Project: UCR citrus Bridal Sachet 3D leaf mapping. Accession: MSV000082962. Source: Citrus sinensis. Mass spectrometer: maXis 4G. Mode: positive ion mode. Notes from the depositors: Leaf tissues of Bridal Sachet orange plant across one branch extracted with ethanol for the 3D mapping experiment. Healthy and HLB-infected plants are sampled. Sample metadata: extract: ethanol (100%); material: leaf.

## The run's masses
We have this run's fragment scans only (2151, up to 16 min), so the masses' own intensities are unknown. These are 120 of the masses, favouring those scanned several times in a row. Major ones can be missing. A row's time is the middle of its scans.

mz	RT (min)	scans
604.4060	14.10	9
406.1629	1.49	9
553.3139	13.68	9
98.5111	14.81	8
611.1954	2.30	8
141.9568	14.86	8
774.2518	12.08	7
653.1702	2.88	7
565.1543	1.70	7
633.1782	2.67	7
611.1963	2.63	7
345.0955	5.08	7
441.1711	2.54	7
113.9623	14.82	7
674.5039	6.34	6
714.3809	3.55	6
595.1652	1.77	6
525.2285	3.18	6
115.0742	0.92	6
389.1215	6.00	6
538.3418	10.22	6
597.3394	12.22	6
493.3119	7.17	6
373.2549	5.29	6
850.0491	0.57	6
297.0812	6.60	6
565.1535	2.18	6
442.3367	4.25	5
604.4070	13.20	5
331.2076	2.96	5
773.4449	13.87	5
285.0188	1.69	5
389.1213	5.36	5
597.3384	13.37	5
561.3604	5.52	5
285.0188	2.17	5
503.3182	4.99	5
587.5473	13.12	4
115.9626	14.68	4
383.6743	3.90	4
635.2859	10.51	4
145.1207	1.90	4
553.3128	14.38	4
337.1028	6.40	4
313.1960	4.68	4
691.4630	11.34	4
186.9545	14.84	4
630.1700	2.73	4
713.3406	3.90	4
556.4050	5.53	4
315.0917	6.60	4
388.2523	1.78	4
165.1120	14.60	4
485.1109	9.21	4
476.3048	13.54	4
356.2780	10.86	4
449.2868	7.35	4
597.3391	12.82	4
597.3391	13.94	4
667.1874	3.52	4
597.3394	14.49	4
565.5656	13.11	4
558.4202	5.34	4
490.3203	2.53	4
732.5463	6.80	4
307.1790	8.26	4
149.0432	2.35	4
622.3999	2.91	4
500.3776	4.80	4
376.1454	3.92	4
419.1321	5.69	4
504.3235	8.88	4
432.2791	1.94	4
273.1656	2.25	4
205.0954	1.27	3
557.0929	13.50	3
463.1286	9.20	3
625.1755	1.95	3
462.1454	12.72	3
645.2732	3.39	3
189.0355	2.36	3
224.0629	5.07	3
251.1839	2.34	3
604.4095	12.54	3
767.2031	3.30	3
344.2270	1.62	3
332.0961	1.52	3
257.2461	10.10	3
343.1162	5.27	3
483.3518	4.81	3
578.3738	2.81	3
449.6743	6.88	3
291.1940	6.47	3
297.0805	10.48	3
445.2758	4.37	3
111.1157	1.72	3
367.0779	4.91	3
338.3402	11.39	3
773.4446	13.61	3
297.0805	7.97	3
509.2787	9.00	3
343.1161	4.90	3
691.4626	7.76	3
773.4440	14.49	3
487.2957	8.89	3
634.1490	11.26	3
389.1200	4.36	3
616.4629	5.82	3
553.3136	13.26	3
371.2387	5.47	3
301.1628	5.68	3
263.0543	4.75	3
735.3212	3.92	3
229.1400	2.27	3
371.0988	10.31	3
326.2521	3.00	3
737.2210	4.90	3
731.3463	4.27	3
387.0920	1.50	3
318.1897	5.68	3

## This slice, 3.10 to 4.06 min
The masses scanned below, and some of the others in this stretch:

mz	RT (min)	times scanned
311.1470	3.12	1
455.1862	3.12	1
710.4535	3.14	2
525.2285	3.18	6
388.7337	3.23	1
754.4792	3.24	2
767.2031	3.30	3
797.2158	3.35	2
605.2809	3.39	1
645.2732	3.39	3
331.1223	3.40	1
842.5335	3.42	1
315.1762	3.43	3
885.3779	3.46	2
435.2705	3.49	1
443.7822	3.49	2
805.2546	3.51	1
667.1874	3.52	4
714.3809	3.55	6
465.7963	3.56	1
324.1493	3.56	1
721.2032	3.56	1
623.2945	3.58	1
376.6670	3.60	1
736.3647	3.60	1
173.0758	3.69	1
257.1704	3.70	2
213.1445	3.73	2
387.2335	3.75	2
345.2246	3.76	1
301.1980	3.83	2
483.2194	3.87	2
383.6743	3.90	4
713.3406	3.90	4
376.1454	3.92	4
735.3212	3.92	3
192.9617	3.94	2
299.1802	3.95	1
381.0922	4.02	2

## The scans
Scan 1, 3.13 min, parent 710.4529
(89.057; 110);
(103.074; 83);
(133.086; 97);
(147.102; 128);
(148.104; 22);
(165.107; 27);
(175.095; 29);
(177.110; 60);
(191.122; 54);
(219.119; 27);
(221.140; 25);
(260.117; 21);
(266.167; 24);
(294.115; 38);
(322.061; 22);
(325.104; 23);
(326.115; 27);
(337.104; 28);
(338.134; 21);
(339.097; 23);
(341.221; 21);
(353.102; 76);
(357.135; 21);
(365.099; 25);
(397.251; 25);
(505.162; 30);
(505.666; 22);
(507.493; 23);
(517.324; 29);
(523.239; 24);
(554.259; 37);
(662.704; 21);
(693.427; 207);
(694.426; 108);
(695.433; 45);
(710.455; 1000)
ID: Likely COCCOCCOCCOCCOCCOCCOCCOCCOCCOCCOCCOCCOCCOCCOCCO (C31H64O16, [M+NH4]+).
Annotated peaks: 710.455: precursor; 693.427: C31H65O16+ (NH3 lost); 554.259: C20H44NO16+; 517.324: C23H49O12+; 325.104: C19H17O5+; 294.115: C11H20NO8+; 177.110: C8H17O4+; 175.095: C8H15O4+; 147.102: C7H15O3+; 133.086: C6H13O3+; 103.074: C5H11O2+
Ranked candidates for C31H64O16 [M+NH4]+: COCCOCCOCCOCCOCCOCCOCCOCCOCCOCCOCCOCCOCCOCCOCCO, p=71%; none of these, p=29%

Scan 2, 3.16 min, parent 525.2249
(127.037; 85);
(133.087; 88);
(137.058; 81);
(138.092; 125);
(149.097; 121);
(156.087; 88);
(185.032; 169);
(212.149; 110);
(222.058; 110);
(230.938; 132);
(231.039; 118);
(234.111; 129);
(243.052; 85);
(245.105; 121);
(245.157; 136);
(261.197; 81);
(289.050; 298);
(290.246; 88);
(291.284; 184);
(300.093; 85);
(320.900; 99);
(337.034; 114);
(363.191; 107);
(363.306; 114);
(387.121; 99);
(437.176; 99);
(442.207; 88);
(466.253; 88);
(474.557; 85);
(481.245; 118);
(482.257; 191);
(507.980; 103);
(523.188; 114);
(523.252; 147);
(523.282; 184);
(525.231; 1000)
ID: Tentative composition C24H38NaO11+. A better scan would help confirm this.

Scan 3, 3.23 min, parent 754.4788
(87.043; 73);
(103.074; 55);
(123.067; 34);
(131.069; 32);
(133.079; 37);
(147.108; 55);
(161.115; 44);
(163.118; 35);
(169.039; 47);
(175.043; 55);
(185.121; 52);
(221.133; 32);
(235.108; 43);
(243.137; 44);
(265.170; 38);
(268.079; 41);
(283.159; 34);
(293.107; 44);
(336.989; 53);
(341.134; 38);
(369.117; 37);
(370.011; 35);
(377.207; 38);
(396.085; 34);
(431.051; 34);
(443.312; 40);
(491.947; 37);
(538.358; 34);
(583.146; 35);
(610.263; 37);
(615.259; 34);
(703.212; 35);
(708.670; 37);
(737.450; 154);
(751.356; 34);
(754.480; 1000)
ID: Tentative composition C33H72NO17+. A better scan would help confirm this.

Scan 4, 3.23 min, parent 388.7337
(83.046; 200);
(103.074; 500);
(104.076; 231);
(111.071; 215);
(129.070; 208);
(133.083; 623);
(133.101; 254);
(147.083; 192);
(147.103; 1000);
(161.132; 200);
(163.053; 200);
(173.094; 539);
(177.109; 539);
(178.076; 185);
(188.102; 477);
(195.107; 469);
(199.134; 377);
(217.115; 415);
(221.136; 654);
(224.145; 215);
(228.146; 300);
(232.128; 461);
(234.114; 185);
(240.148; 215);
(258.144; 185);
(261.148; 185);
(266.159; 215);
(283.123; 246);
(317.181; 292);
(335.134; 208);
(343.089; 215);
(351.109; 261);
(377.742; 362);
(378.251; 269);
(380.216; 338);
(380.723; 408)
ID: Low-mass fragments fit 161.132 C12H17+, 133.101 C10H13+, 129.070 C10H9+.

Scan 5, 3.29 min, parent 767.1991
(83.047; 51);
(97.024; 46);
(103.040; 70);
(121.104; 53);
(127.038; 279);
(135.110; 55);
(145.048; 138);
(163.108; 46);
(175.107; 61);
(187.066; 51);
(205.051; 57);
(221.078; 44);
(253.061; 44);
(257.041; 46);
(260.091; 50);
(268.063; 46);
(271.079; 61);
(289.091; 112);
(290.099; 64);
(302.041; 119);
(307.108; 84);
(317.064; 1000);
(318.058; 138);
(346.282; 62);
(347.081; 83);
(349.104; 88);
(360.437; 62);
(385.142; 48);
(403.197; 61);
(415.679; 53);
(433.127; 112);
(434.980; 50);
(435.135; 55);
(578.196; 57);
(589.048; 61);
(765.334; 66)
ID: Ion C34H39O20+, likely [M+H]+ of C34H38O20; structure open. A better scan would help confirm this.
Annotated peaks: 435.135: C14H27O15+; 433.127: C25H21O7+; 403.197: C19H31O9+; 385.142: C25H21O4+; 349.104: C21H17O5+; 347.081: C10H19O13+; 317.064: C16H13O7+; 307.108: C23H15O+; 289.091: C12H17O8+; 271.079: C12H15O7+; 257.041: C14H9O5+; 221.078: C12H13O4+; 145.048: C6H9O4+; 127.038: C6H7O3+; 83.047: C5H7O+
Ranked candidates for C34H38O20 [M+H]+: COc1cc(-c2oc3cc(O)cc(O)c3c(=O)c2OC2OC(COC(=O)CC(C)(O)CC(=O)O)C(O)C(O)C2OC2OC(C)C(=O)C(O)C2O)ccc1O (in silico), p=10%; none of these, p=90%

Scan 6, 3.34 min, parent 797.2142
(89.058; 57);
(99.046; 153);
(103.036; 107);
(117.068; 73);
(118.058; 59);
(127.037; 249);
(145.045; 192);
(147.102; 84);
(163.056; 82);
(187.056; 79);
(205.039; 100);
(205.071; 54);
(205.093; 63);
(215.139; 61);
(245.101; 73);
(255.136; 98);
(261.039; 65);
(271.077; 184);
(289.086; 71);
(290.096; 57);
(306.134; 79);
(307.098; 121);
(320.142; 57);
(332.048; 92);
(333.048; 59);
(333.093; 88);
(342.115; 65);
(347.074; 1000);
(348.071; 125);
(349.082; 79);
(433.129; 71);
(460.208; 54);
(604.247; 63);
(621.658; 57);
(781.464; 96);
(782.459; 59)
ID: Tentative composition C35H41O21+.
Annotated peaks: 347.074: C17H15O8+; 307.098: C19H15O4+; 289.086: C19H13O3+; 271.077: C19H11O2+; 261.039: C13H9O6+; 255.136: C17H19O2+; 245.101: C11H17O6+; 205.071: C8H13O6+; 147.102: C7H15O3+; 127.037: C6H7O3+; 117.068: C9H9+

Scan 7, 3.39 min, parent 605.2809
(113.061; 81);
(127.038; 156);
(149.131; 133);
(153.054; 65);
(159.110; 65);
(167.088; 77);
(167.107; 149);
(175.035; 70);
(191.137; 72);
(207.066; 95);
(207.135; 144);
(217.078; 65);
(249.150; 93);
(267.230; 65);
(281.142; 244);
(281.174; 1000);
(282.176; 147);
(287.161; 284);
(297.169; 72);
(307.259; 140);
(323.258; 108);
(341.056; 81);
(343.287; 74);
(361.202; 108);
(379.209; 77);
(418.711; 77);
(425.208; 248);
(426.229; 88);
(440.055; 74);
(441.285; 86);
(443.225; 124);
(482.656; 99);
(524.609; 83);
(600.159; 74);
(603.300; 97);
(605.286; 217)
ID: Losses from the precursor: C6H10O5 to 443.225, C12H20O10 to 281.174.

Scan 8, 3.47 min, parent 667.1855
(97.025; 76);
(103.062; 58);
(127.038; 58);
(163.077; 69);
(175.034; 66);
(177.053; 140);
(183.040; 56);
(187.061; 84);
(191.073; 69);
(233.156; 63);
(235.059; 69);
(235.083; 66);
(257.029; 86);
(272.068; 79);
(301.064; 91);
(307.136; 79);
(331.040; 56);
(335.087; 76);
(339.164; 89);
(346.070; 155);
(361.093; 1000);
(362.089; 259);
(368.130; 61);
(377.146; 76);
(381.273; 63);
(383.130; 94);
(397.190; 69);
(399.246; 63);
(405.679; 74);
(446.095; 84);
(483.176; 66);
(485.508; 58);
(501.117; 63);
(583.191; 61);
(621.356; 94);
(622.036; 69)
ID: Tentative composition C30H35O17+.
Annotated peaks: 383.130: C18H23O9+; 377.146: C16H25O10+; 339.164: C14H27O9+; 307.136: C13H23O8+; 257.029: C10H9O8+; 235.059: C12H11O5+; 187.061: C8H11O5+; 177.053: C10H9O3+; 127.038: C6H7O3+
Ranked candidates for C30H34O17 [M+H]+: Sudachiin C, COc1cc(-c2cc(=O)c3c(O)c(OC)c(OC4OC(COC(=O)CC(C)(O)COC=O)C(O)C(O)C4O)c(OC)c3o2)ccc1O, p=7%; COc1cc(-c2cc(=O)c3c(O)c(OC)c(OC(=O)CC(C)(O)CC(=O)O)c(OC)c3o2)ccc1OC1OC(CO)C(O)C(O)C1O, p=4%; Sudachiin B, COc1cc(-c2cc(=O)c3c(O)c(OC)c(O)c(OC)c3o2)ccc1OC1OC(COC(=O)CC(C)(O)COC=O)C(O)C(O)C1O, p=3%; none of these, p=86%

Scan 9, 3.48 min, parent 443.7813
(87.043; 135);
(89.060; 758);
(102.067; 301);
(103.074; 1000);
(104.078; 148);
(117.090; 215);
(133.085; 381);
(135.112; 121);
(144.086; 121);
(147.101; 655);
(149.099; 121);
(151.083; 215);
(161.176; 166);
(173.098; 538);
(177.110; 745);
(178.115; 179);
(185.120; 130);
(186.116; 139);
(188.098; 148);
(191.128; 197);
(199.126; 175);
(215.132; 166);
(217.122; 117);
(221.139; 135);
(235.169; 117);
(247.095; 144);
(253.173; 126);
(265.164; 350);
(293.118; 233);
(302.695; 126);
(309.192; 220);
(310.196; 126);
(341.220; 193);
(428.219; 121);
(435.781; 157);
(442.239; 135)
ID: Low-mass fragments fit 161.176 C7H21N4+, 89.060 C4H9O2+, 87.043 C4H7O2+.

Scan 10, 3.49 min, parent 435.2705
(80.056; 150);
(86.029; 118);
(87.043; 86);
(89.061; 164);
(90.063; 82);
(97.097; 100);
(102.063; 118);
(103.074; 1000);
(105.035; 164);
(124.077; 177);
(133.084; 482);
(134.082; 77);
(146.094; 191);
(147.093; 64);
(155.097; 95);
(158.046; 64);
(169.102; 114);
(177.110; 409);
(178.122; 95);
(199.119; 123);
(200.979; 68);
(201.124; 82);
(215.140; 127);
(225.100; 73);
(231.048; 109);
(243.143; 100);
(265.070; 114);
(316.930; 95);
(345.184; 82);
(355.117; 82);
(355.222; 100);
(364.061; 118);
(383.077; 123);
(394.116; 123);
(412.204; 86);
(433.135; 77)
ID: Low-mass fragments fit 89.061 C4H9O2+, 87.043 C4H7O2+.

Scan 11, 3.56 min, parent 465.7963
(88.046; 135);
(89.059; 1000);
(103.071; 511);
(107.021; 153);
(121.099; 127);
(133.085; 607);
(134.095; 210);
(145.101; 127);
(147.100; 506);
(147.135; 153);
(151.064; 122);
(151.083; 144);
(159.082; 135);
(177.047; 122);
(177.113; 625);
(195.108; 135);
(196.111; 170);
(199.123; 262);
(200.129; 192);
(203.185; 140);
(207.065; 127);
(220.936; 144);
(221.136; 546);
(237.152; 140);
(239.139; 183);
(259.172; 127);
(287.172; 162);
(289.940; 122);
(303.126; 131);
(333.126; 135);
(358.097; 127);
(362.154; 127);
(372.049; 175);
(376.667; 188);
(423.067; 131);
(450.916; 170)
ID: Low-mass fragments fit 145.101 C11H13+, 89.059 C4H9O2+.

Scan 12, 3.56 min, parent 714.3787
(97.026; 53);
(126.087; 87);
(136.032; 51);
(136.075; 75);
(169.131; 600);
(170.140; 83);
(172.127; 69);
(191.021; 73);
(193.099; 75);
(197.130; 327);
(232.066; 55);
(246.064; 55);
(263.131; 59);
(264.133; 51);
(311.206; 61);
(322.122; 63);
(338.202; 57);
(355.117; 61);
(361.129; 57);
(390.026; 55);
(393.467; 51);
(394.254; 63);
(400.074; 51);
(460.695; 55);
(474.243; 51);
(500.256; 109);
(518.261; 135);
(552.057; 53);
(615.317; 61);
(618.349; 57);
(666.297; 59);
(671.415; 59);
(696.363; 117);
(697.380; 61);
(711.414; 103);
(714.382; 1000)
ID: Ion C35H52N7O9+, likely [M+H]+ of C35H51N7O9; structure open. Likely class: Carboxylic acids and derivatives. A better scan would help confirm this.
Annotated peaks: 714.382: precursor; 696.363: C35H50N7O8+ (H2O lost); 618.349: C31H48N5O8+ (C4H4N2O lost); 615.317: C30H43N6O8+ (C5H9NO lost); 400.074: C18H14N3O8+; 338.202: C12H28N5O6+; 264.133: C13H18N3O3+; 246.064: C15H8N3O+; 197.130: C15H17+; 193.099: C15H13+; 170.140: C7H16N5+; 136.075: C8H10NO+
Ranked candidates for C35H51N7O9 [M+H]+: CC(C)C1NC(=O)C2CCCN2C(=O)C(C(C)C)NC(=O)C2CCCN2C(=O)C(C(C)O)NC(=O)CNC(=O)C(Cc2ccc(O)cc2)NC1=O (in silico), p=19%; none of these, p=81%

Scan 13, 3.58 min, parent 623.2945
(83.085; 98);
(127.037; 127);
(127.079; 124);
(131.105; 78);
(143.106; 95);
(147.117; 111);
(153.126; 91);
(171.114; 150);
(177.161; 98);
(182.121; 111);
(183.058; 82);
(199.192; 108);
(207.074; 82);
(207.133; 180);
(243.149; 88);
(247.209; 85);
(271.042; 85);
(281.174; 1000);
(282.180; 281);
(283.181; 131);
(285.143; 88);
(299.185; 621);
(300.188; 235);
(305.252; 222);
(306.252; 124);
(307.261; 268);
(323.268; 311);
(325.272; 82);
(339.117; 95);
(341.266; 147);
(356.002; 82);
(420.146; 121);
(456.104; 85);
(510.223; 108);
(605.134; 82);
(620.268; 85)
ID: Losses from the precursor: C12H20O10 to 299.185. Low-mass fragments fit 147.117 C11H15+, 83.085 C6H11+.

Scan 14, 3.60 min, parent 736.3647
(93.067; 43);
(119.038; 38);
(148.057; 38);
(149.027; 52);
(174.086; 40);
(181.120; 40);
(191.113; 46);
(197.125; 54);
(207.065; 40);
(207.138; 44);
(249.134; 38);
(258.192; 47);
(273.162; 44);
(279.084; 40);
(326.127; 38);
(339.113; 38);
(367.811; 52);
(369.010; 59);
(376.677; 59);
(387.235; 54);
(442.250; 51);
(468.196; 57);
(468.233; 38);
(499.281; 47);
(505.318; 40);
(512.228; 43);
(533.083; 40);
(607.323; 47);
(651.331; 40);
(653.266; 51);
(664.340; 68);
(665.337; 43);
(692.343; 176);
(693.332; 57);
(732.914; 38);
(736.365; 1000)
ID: Comes out with scan 12, and together they fit one molecule, C35H51N7O9, as [M+H]+ there and [M+Na]+ here. The ion is then C35H51N7NaO9+.
Annotated peaks: 736.365: precursor; 207.138: C13H19O2+; 174.086: C6H12N3O3+

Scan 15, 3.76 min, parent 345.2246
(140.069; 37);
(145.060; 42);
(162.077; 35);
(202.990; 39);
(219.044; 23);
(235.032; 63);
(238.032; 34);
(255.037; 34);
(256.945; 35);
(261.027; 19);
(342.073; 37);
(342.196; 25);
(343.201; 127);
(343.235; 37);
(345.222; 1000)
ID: The ion is C16H34NaO6+. Another ion of the same compound would help confirm this.

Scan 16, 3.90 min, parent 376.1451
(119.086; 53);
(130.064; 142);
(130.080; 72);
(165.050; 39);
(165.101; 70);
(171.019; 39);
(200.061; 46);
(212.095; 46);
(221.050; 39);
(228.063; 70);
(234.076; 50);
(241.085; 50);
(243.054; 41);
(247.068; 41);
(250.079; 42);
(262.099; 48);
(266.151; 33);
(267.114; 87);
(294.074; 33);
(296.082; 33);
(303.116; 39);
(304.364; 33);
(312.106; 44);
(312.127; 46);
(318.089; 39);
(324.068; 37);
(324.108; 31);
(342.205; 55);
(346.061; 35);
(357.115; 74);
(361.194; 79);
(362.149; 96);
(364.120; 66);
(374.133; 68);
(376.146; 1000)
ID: Losses from the precursor: CH2O2 + H2O to 312.127. Low-mass fragments fit 119.086 C9H11+.

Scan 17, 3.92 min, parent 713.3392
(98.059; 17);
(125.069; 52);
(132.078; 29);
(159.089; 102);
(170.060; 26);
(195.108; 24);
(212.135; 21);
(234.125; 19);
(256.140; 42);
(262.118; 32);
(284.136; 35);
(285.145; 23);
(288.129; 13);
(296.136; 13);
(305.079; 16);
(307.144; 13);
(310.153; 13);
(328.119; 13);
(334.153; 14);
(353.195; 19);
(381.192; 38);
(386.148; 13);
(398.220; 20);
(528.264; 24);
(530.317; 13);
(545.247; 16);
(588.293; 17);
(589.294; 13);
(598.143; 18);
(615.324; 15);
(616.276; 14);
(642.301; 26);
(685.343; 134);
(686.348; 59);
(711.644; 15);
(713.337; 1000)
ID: Ion C37H45N8O7+, likely [M+H]+ of C37H44N8O7; structure open. Likely class: Carboxylic acids and derivatives. A better scan would help confirm this.
Annotated peaks: 713.337: precursor; 685.343: C36H45N8O6+ (CO lost); 642.301: C34H40N7O6+ (C3H5NO lost); 616.276: C33H38N5O7+ (C4H7N3 lost); 334.153: C20H20N3O2+; 310.153: C18H20N3O2+; 288.129: C10H18N5O5+; 262.118: C13H16N3O3+; 212.135: C5H18N5O4+; 170.060: C11H8NO+; 98.059: C5H8NO+
Ranked candidates for C37H44N8O7 [M+H]+: CC1NC(=O)CNC(=O)CNC(=O)C(Cc2ccccc2)NC(=O)C(Cc2c[nH]c3ccccc23)NC(=O)C2CCCN2C(=O)C2CCCN2C1=O (in silico), p=19%; none of these, p=81%

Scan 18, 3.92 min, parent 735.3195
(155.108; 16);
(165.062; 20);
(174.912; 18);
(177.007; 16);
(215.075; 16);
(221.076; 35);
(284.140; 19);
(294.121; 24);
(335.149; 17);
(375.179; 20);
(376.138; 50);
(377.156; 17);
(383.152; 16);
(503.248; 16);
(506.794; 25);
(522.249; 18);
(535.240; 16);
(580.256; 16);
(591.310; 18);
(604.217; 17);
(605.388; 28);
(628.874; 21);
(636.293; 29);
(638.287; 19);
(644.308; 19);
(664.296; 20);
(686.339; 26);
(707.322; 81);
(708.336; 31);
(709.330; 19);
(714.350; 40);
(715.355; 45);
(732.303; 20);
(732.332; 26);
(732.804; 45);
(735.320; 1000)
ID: Comes out with scan 17, and together they fit one molecule, C37H44N8O7, as [M+H]+ there and [M+Na]+ here. Tentatively Citrusin II, CC1NC(=O)C2CCCN2C(=O)CNC(=O)CNC(=O)C(Cc2c[nH]c3ccccc23)NC(=O)C(Cc2ccccc2)NC(=O)C2CCCN2C1=O or a related isomer (C37H44N8O7, [M+Na]+). A better scan would help confirm this.
Annotated peaks: 735.320: precursor; 707.322: C36H44N8NaO6+ (CO lost)

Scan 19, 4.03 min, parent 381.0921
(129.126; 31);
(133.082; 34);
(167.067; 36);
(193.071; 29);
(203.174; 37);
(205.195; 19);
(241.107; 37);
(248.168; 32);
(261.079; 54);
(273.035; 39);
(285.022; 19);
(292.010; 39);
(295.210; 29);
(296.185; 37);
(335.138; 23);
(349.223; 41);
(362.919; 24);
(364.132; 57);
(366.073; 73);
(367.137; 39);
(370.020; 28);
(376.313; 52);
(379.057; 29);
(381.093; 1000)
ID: Tentative composition C19H18NaO7+. A better scan would help confirm this.

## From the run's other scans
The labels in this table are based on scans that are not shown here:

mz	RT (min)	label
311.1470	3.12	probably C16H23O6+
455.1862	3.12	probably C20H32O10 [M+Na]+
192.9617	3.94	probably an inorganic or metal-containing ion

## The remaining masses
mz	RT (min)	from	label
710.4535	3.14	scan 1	likely COCCOCCOCCOCCOCCOCCOCCOCCOCCOCCOCCOCCOCCOCCOCCO, C31H64O16 [M+NH4]+, usually a lab contaminant
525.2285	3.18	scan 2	tentatively C24H38NaO11+
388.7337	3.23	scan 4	unknown
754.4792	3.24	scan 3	tentatively C33H72NO17+, in a PEG-type series, so probably a contaminant
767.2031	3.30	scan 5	probably C34H38O20 [M+H]+
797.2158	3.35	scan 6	tentatively C35H41O21+
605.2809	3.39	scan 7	unknown
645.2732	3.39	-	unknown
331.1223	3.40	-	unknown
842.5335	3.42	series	probably an ethoxylated polymer, one of a series 44.026 Da apart in neutral mass
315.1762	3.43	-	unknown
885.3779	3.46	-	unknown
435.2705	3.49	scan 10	unknown
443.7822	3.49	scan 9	unknown
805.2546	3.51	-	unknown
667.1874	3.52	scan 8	tentatively C30H35O17+
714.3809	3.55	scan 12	probably C35H51N7O9 [M+H]+
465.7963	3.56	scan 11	unknown
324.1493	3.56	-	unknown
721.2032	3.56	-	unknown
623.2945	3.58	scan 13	unknown
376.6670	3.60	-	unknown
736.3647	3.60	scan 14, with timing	probably [M+Na]+ of the molecule that gives 714.3809 (C35H51N7O9)
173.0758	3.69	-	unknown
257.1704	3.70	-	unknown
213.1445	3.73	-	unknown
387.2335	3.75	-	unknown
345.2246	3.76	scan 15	probably C16H34NaO6+
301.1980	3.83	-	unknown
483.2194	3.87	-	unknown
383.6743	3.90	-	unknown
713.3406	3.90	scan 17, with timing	probably [M+H]+ of the molecule that gives 735.3212 (tentatively Citrusin II or an isomer)
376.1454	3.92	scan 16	unknown
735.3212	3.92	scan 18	tentatively Citrusin II or an isomer, C37H44N8O7 [M+Na]+
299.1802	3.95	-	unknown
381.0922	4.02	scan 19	tentatively C19H18NaO7+

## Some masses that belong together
- At 3.55 min, 2 masses probably come from one molecule, C35H51N7O9: 714.3809 [M+H]+ and 736.3647 [M+Na]+.
- At 3.92 min, 2 masses probably come from one molecule, tentatively Citrusin II or an isomer (C37H44N8O7): 735.3212 [M+Na]+ and 713.3406 [M+H]+.